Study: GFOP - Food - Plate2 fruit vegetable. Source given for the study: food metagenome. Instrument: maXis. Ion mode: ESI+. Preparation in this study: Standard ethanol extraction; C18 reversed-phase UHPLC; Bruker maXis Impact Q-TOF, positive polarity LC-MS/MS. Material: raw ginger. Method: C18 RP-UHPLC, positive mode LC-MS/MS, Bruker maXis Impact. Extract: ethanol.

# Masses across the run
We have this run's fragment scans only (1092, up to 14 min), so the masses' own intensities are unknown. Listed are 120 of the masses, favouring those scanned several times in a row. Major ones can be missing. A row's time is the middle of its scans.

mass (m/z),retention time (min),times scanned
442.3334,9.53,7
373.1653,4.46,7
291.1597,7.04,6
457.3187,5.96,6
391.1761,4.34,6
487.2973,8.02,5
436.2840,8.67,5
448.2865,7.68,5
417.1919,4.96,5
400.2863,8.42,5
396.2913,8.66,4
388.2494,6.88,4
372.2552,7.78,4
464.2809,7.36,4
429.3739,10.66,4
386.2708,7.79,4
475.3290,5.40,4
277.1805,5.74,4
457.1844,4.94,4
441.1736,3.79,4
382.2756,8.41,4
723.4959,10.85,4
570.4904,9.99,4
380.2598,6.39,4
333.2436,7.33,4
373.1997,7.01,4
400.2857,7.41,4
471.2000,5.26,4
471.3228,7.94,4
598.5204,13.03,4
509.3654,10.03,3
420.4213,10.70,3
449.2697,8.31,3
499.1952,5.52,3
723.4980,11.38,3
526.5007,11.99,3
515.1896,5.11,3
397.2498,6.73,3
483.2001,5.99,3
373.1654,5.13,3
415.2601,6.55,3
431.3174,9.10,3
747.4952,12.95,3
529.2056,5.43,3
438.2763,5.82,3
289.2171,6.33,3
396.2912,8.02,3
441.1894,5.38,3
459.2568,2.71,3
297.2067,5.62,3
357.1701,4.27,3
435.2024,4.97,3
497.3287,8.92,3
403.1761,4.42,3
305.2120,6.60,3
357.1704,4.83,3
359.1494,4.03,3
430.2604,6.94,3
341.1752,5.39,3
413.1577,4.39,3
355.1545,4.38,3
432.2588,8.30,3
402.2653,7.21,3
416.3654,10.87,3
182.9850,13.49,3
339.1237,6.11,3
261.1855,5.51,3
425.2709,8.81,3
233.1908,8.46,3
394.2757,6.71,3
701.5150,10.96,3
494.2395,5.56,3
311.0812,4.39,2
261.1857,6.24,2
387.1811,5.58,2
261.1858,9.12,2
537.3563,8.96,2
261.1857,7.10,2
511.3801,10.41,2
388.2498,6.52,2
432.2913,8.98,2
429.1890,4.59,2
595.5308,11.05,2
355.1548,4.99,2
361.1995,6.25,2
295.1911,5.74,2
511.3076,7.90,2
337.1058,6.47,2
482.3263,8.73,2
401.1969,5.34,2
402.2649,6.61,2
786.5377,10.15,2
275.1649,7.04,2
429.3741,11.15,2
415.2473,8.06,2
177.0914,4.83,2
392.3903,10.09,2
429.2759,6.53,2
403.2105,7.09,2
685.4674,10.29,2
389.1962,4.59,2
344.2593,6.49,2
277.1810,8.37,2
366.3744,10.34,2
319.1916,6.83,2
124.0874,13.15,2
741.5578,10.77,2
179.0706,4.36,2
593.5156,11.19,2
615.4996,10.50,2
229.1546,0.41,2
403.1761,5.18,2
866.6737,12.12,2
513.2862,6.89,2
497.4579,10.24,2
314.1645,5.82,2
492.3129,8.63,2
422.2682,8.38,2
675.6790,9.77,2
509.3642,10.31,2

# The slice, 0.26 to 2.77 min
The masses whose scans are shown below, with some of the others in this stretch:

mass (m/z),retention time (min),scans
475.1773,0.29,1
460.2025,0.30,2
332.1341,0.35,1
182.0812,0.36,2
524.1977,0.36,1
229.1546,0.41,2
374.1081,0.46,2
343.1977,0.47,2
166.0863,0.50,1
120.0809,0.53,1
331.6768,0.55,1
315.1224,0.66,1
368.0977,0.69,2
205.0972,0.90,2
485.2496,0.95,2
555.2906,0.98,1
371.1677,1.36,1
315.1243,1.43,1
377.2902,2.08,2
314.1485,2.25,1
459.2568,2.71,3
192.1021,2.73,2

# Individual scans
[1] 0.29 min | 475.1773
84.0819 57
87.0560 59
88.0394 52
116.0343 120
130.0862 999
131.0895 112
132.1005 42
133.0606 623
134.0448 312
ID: By mass alone: 116.0343 C4H6NO3+, 88.0394 C3H6NO2+, 87.0560 C3H7N2O+. Ranked ion formulas (unconfirmed): C21H27N6O5S+ 0.09. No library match.

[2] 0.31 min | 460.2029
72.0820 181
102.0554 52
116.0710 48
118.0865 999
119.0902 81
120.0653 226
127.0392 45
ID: By mass alone: 120.0653 C4H10NO3+, 118.0865 C5H12NO2+, 102.0554 C4H8NO2+. No formula scored well. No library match.

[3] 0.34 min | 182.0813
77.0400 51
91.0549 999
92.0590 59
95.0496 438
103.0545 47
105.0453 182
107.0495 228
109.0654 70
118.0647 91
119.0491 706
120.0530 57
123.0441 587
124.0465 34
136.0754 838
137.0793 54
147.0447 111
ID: Neutral formula C9H11NO3 ([M+H]+); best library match Tyrosine, SMILES NC(Cc1ccc(O)cc1)C(=O)O. Belongs to Organic acids and derivatives / Carboxylic acids and derivatives.
Peaks:
- 147.0447 C9H7O2+ (loss of H2O + NH3)
- 136.0754 C8H10NO+ tyrosine immonium
- 123.0441 C7H7O2+ (loss of C2H5NO)
- 119.0491 C8H7O+ (loss of CH5NO2)
- 118.0647 C8H8N+ (loss of CH2O2 + H2O)
- 109.0654 C7H9O+ (loss of C2H3NO2)
- 107.0495 C7H7O+ hydroxybenzyl
- 103.0545 C8H7+ (loss of CH5NO3)
- 95.0496 C6H7O+ (loss of C3H5NO2)
- 91.0549 C7H7+ benzyl/tropylium

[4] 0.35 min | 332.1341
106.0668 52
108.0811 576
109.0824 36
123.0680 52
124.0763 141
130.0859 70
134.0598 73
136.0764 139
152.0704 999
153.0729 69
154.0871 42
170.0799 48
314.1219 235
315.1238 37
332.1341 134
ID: Tentatively Pyridoxine + O-Hex, Cc1ncc(COC2OC(CO)C(O)C(O)C2O)c(CO)c1O or a related isomer (C14H21NO8, [M+H]+). Class: Pyridines and derivatives.
Structure candidates for C14H21NO8 [M+H]+, most likely first:
- 0.24 Pyridoxine + O-Hex, Cc1ncc(COC2OC(CO)C(O)C(O)C2O)c(CO)c1O
- 0.06 Cc1ncc(COCC2OC(O)C(O)C(O)C2O)c(CO)c1O
- 0.04 Cc1ncc(COC2(CO)OC(CO)C(O)C2O)c(CO)c1O
- 0.66 not listed
Peaks:
- 332.1341 C14H22NO8+ precursor
- 154.0871 C8H12NO2+ (loss of C6H10O6)
- 152.0704 C8H10NO2+ (loss of C6H12O6)
- 136.0764 C8H10NO+ (loss of C6H12O7)
- 134.0598 C8H8NO+ (loss of C6H14O7)
- 130.0859 C6H12NO2+
- 124.0763 C7H10NO+
- 108.0811 C7H10N+

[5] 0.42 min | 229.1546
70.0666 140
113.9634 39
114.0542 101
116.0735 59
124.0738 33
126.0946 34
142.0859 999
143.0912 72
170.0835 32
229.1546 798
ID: Ion formula probably C11H21N2O3+. This spectrum alone may not be enough to confirm it.
Structure candidates for C11H20N2O3 [M+H]+, most likely first:
- 0.38 Tmap, CC(C(=O)N1CCCC1C(=O)[O-])[N+](C)(C)C
- 0.62 not listed
Peaks:
- 229.1546 C11H21N2O3+ precursor
- 142.0859 C7H12NO2+ (loss of C4H9NO)

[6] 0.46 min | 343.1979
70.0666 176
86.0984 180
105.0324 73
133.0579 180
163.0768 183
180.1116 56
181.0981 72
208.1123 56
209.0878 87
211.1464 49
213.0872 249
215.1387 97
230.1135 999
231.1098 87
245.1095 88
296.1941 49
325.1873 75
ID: Likely formula C15H26N4O5 ([M+H]+, ion C15H27N4O5+).
Peaks:
- 325.1873 C15H25N4O4+ (loss of H2O)
- 231.1098 C8H15N4O4+ (loss of C7H12O)
- 230.1135 C9H16N3O4+ (loss of C6H11NO)
- 215.1387 C10H19N2O3+ (loss of C5H8N2O2)
- 213.0872 C9H13N2O4+ (loss of C6H14N2O)
- 209.0878 C5H13N4O5+ (loss of C10H14)
- 181.0981 C9H13N2O2+ (loss of C6H14N2O3)
- 163.0768 C10H11O2+ (loss of C5H16N4O3)

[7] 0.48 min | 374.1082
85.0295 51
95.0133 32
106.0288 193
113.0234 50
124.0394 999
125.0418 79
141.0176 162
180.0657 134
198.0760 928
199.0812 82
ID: Likely formula C15H19NO10 ([M+H]+, ion C15H20NO10+). Class: Organooxygen compounds.
Structure candidates for C15H19NO10 [M+H]+, most likely first:
- 0.15 O=C(OCC(O)COC1OC(C(=O)O)C(O)C(O)C1O)c1cccnc1 (in silico)
- 0.06 O=C(OCC(CO)OC1OC(C(=O)O)C(O)C(O)C1O)c1cccnc1 (in silico)
- 0.79 not listed
Peaks:
- 198.0760 C9H12NO4+ (loss of C6H8O6)
- 180.0657 C9H10NO3+ (loss of C6H10O7)
- 124.0394 C6H6NO2+
- 113.0234 C5H5O3+
- 106.0288 C6H4NO+
- 85.0295 C4H5O2+

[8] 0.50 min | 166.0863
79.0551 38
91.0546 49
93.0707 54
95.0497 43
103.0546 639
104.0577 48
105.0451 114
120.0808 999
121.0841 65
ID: C9H11NO2, seen as [M+H]+. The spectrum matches Phenylalanine, c1ccc(CC(N)C(=O)O)cc1 (MSI level 2). Belongs to Carboxylic acids and derivatives.
Peaks:
- 120.0808 C8H10N+ phenylalanine immonium
- 103.0546 C8H7+ (loss of CH5NO2)
- 95.0497 C6H7O+ (loss of C3H5NO)
- 93.0707 C7H9+ (loss of C2H3NO2)
- 91.0546 C7H7+ benzyl/tropylium
- 79.0551 C6H7+ (loss of C3H5NO2)

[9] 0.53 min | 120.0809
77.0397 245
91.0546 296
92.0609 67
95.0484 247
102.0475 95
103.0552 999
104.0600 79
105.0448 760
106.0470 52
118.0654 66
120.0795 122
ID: Ion formula C8H10N+; adduct and structure open. May be an in-source fragment.
Peaks:
- 103.0552 C8H7+ (loss of NH3)
- 91.0546 C7H7+ (loss of CH3N)
- 77.0397 C6H5+ (loss of C2H5N)

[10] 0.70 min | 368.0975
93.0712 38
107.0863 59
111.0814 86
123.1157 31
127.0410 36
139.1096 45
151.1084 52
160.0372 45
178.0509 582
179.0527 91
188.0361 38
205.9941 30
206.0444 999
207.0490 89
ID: Likely formula C16H17NO9 ([M+H]+, ion C16H18NO9+).
Structure candidates for C16H17NO9 [M+H]+, most likely first:
- 0.19 Xanthurenate-8-O-glucoside, O=C(O)c1cc(O)c2cccc(OC3OC(CO)C(O)C(O)C3O)c2n1
- 0.03 O=C(O)c1cc(OC2OC(CO)C(O)C(O)C2O)c2cccc(O)c2n1
- 0.78 not listed
Peaks:
- 206.0444 C10H8NO4+ (loss of C6H10O5)
- 178.0509 C9H8NO3+ (loss of C7H10O6)
- 111.0814 C7H11O+
- 107.0863 C8H11+

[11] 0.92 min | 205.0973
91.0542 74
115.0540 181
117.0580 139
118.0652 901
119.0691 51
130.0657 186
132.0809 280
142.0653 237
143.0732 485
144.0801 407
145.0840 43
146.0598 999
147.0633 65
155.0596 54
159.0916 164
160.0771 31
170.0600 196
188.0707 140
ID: [M+H]+, C11H12N2O2, C(c1c[nH]c2ccccc12)C(N)C(=O)O, Tryptophan [level 2]. (Indoles and derivatives).
Peaks:
- 188.0707 C11H10NO2+ (loss of NH3)
- 170.0600 C11H8NO+ (loss of H2O + NH3)
- 159.0916 C10H11N2+ tryptophan immonium
- 146.0598 C9H8NO+ (loss of C2H5NO)
- 143.0732 C10H9N+•
- 142.0653 C10H8N+ (loss of CH5NO2)
- 132.0809 C9H10N+ (loss of C2H3NO2)
- 130.0657 C9H8N+ indolylmethyl (quinolinium)
- 118.0652 C8H8N+ (loss of C3H5NO2)
- 117.0580 C8H7N+•
- 115.0540 C9H7+ (loss of C2H6N2O2)
- 91.0542 C7H7+ (loss of C4H6N2O2)

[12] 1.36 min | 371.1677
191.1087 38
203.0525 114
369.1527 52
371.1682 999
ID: Likely formula C16H28O8 ([M+Na]+, ion C16H28NaO8+).
Structure candidates for C16H28O8 [M+Na]+, most likely first:
- 0.12 2,4,7-Thujanetriol 4-glucoside, CC1(OC2OC(CO)C(O)C(O)C2O)CC(O)C2(C(C)(C)O)CC12
- 0.05 CC(C)=C1CCC(C)(O)C(O)C1OC1OC(CO)C(O)C(O)C1O
- 0.83 not listed
Peaks:
- 371.1682 C16H28NaO8+ precursor
- 203.0525 C6H12NaO6+ (loss of C10H16O2)

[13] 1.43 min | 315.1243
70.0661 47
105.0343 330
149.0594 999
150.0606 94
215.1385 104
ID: Likely Diethylene glycol dibenzoate, O=C(OCCOCCOC(=O)c1ccccc1)c1ccccc1 or a close isomer (C18H18O5, [M+H]+).
Structure candidates for C18H18O5 [M+H]+, most likely first:
- 0.42 Diethylene glycol dibenzoate, O=C(OCCOCCOC(=O)c1ccccc1)c1ccccc1
- 0.58 not listed
Peaks:
- 149.0594 C9H9O2+ (loss of C9H10O3)
- 105.0343 C7H5O+

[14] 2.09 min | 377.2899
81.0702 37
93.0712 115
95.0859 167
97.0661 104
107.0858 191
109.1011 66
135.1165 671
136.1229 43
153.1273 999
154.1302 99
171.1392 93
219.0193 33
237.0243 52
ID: Ion formula C20H41O6+; adduct and structure open.
Structure candidates for C10H20O3 [2M+H]+, most likely first:
- 0.17 p-Menthane-1,2,8-triol, CC(C)(O)C1CCC(C)(O)C(O)C1
- 0.07 Mullilam diol, CC(C)C1(O)CCC(C)(O)C(O)C1
- 0.03 4-(2-hydroxypropan-2-yl)-1-methylcyclohexane-1,3-diol, CC1(O)CCC(C(C)(C)O)C(O)C1
- 0.73 not listed
Peaks:
- 171.1392 C10H19O2+
- 153.1273 C10H17O+
- 135.1165 C10H15+
- 109.1011 C8H13+
- 107.0858 C8H11+
- 95.0859 C7H11+

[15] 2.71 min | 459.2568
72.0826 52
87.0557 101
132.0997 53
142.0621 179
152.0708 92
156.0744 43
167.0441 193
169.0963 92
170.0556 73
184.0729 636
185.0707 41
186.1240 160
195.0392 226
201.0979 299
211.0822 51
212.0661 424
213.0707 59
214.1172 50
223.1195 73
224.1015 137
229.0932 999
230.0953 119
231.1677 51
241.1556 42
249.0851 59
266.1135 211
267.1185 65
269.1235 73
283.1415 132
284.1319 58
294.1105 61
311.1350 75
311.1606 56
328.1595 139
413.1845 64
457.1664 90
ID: By mass alone: 152.0708 C8H10NO2+, 87.0557 C3H7N2O+. No formula scored well. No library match.

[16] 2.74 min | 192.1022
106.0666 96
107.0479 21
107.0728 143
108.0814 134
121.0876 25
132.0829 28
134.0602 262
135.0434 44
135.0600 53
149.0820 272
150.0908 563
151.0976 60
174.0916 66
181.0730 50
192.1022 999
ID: Ion formula C11H14NO2+; adduct and structure open. Class: Pyridines and derivatives. This scan alone may not settle the call.
Peaks:
- 192.1022 C11H14NO2+ precursor
- 174.0916 C11H12NO+ (loss of H2O)
- 150.0908 C9H12NO+ (loss of C2H2O)
- 134.0602 C8H8NO+ (loss of C3H6O)
- 108.0814 C7H10N+ (loss of C4H4O2)
- 107.0728 C7H9N+•

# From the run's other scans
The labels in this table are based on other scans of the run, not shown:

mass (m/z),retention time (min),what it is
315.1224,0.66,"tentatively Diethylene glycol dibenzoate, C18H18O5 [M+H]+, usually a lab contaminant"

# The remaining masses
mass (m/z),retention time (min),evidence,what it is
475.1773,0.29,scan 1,not assigned
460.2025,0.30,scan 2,not assigned
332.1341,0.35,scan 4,"tentatively Pyridoxine + O-Hex or an isomer, C14H21NO8 [M+H]+"
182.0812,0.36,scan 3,"putatively Tyrosine, C9H11NO3 [M+H]+"
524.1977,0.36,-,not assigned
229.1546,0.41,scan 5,tentatively C11H21N2O3+
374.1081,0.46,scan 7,probably C15H19NO10 [M+H]+
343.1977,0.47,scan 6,probably C15H26N4O5 [M+H]+
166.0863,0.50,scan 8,"putatively Phenylalanine, C9H11NO2 [M+H]+"
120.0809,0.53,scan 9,C8H10N+
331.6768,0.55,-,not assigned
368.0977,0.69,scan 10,probably C16H17NO9 [M+H]+
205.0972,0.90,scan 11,"putatively Tryptophan, C11H12N2O2 [M+H]+"
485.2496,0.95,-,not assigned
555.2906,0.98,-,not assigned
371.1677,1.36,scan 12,probably C16H28O8 [M+Na]+
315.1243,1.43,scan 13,"likely Diethylene glycol dibenzoate or an isomer, C18H18O5 [M+H]+, usually a lab contaminant"
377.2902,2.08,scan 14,C20H41O6+
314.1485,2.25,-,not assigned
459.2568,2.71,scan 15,not assigned
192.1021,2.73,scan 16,probably C11H14NO2+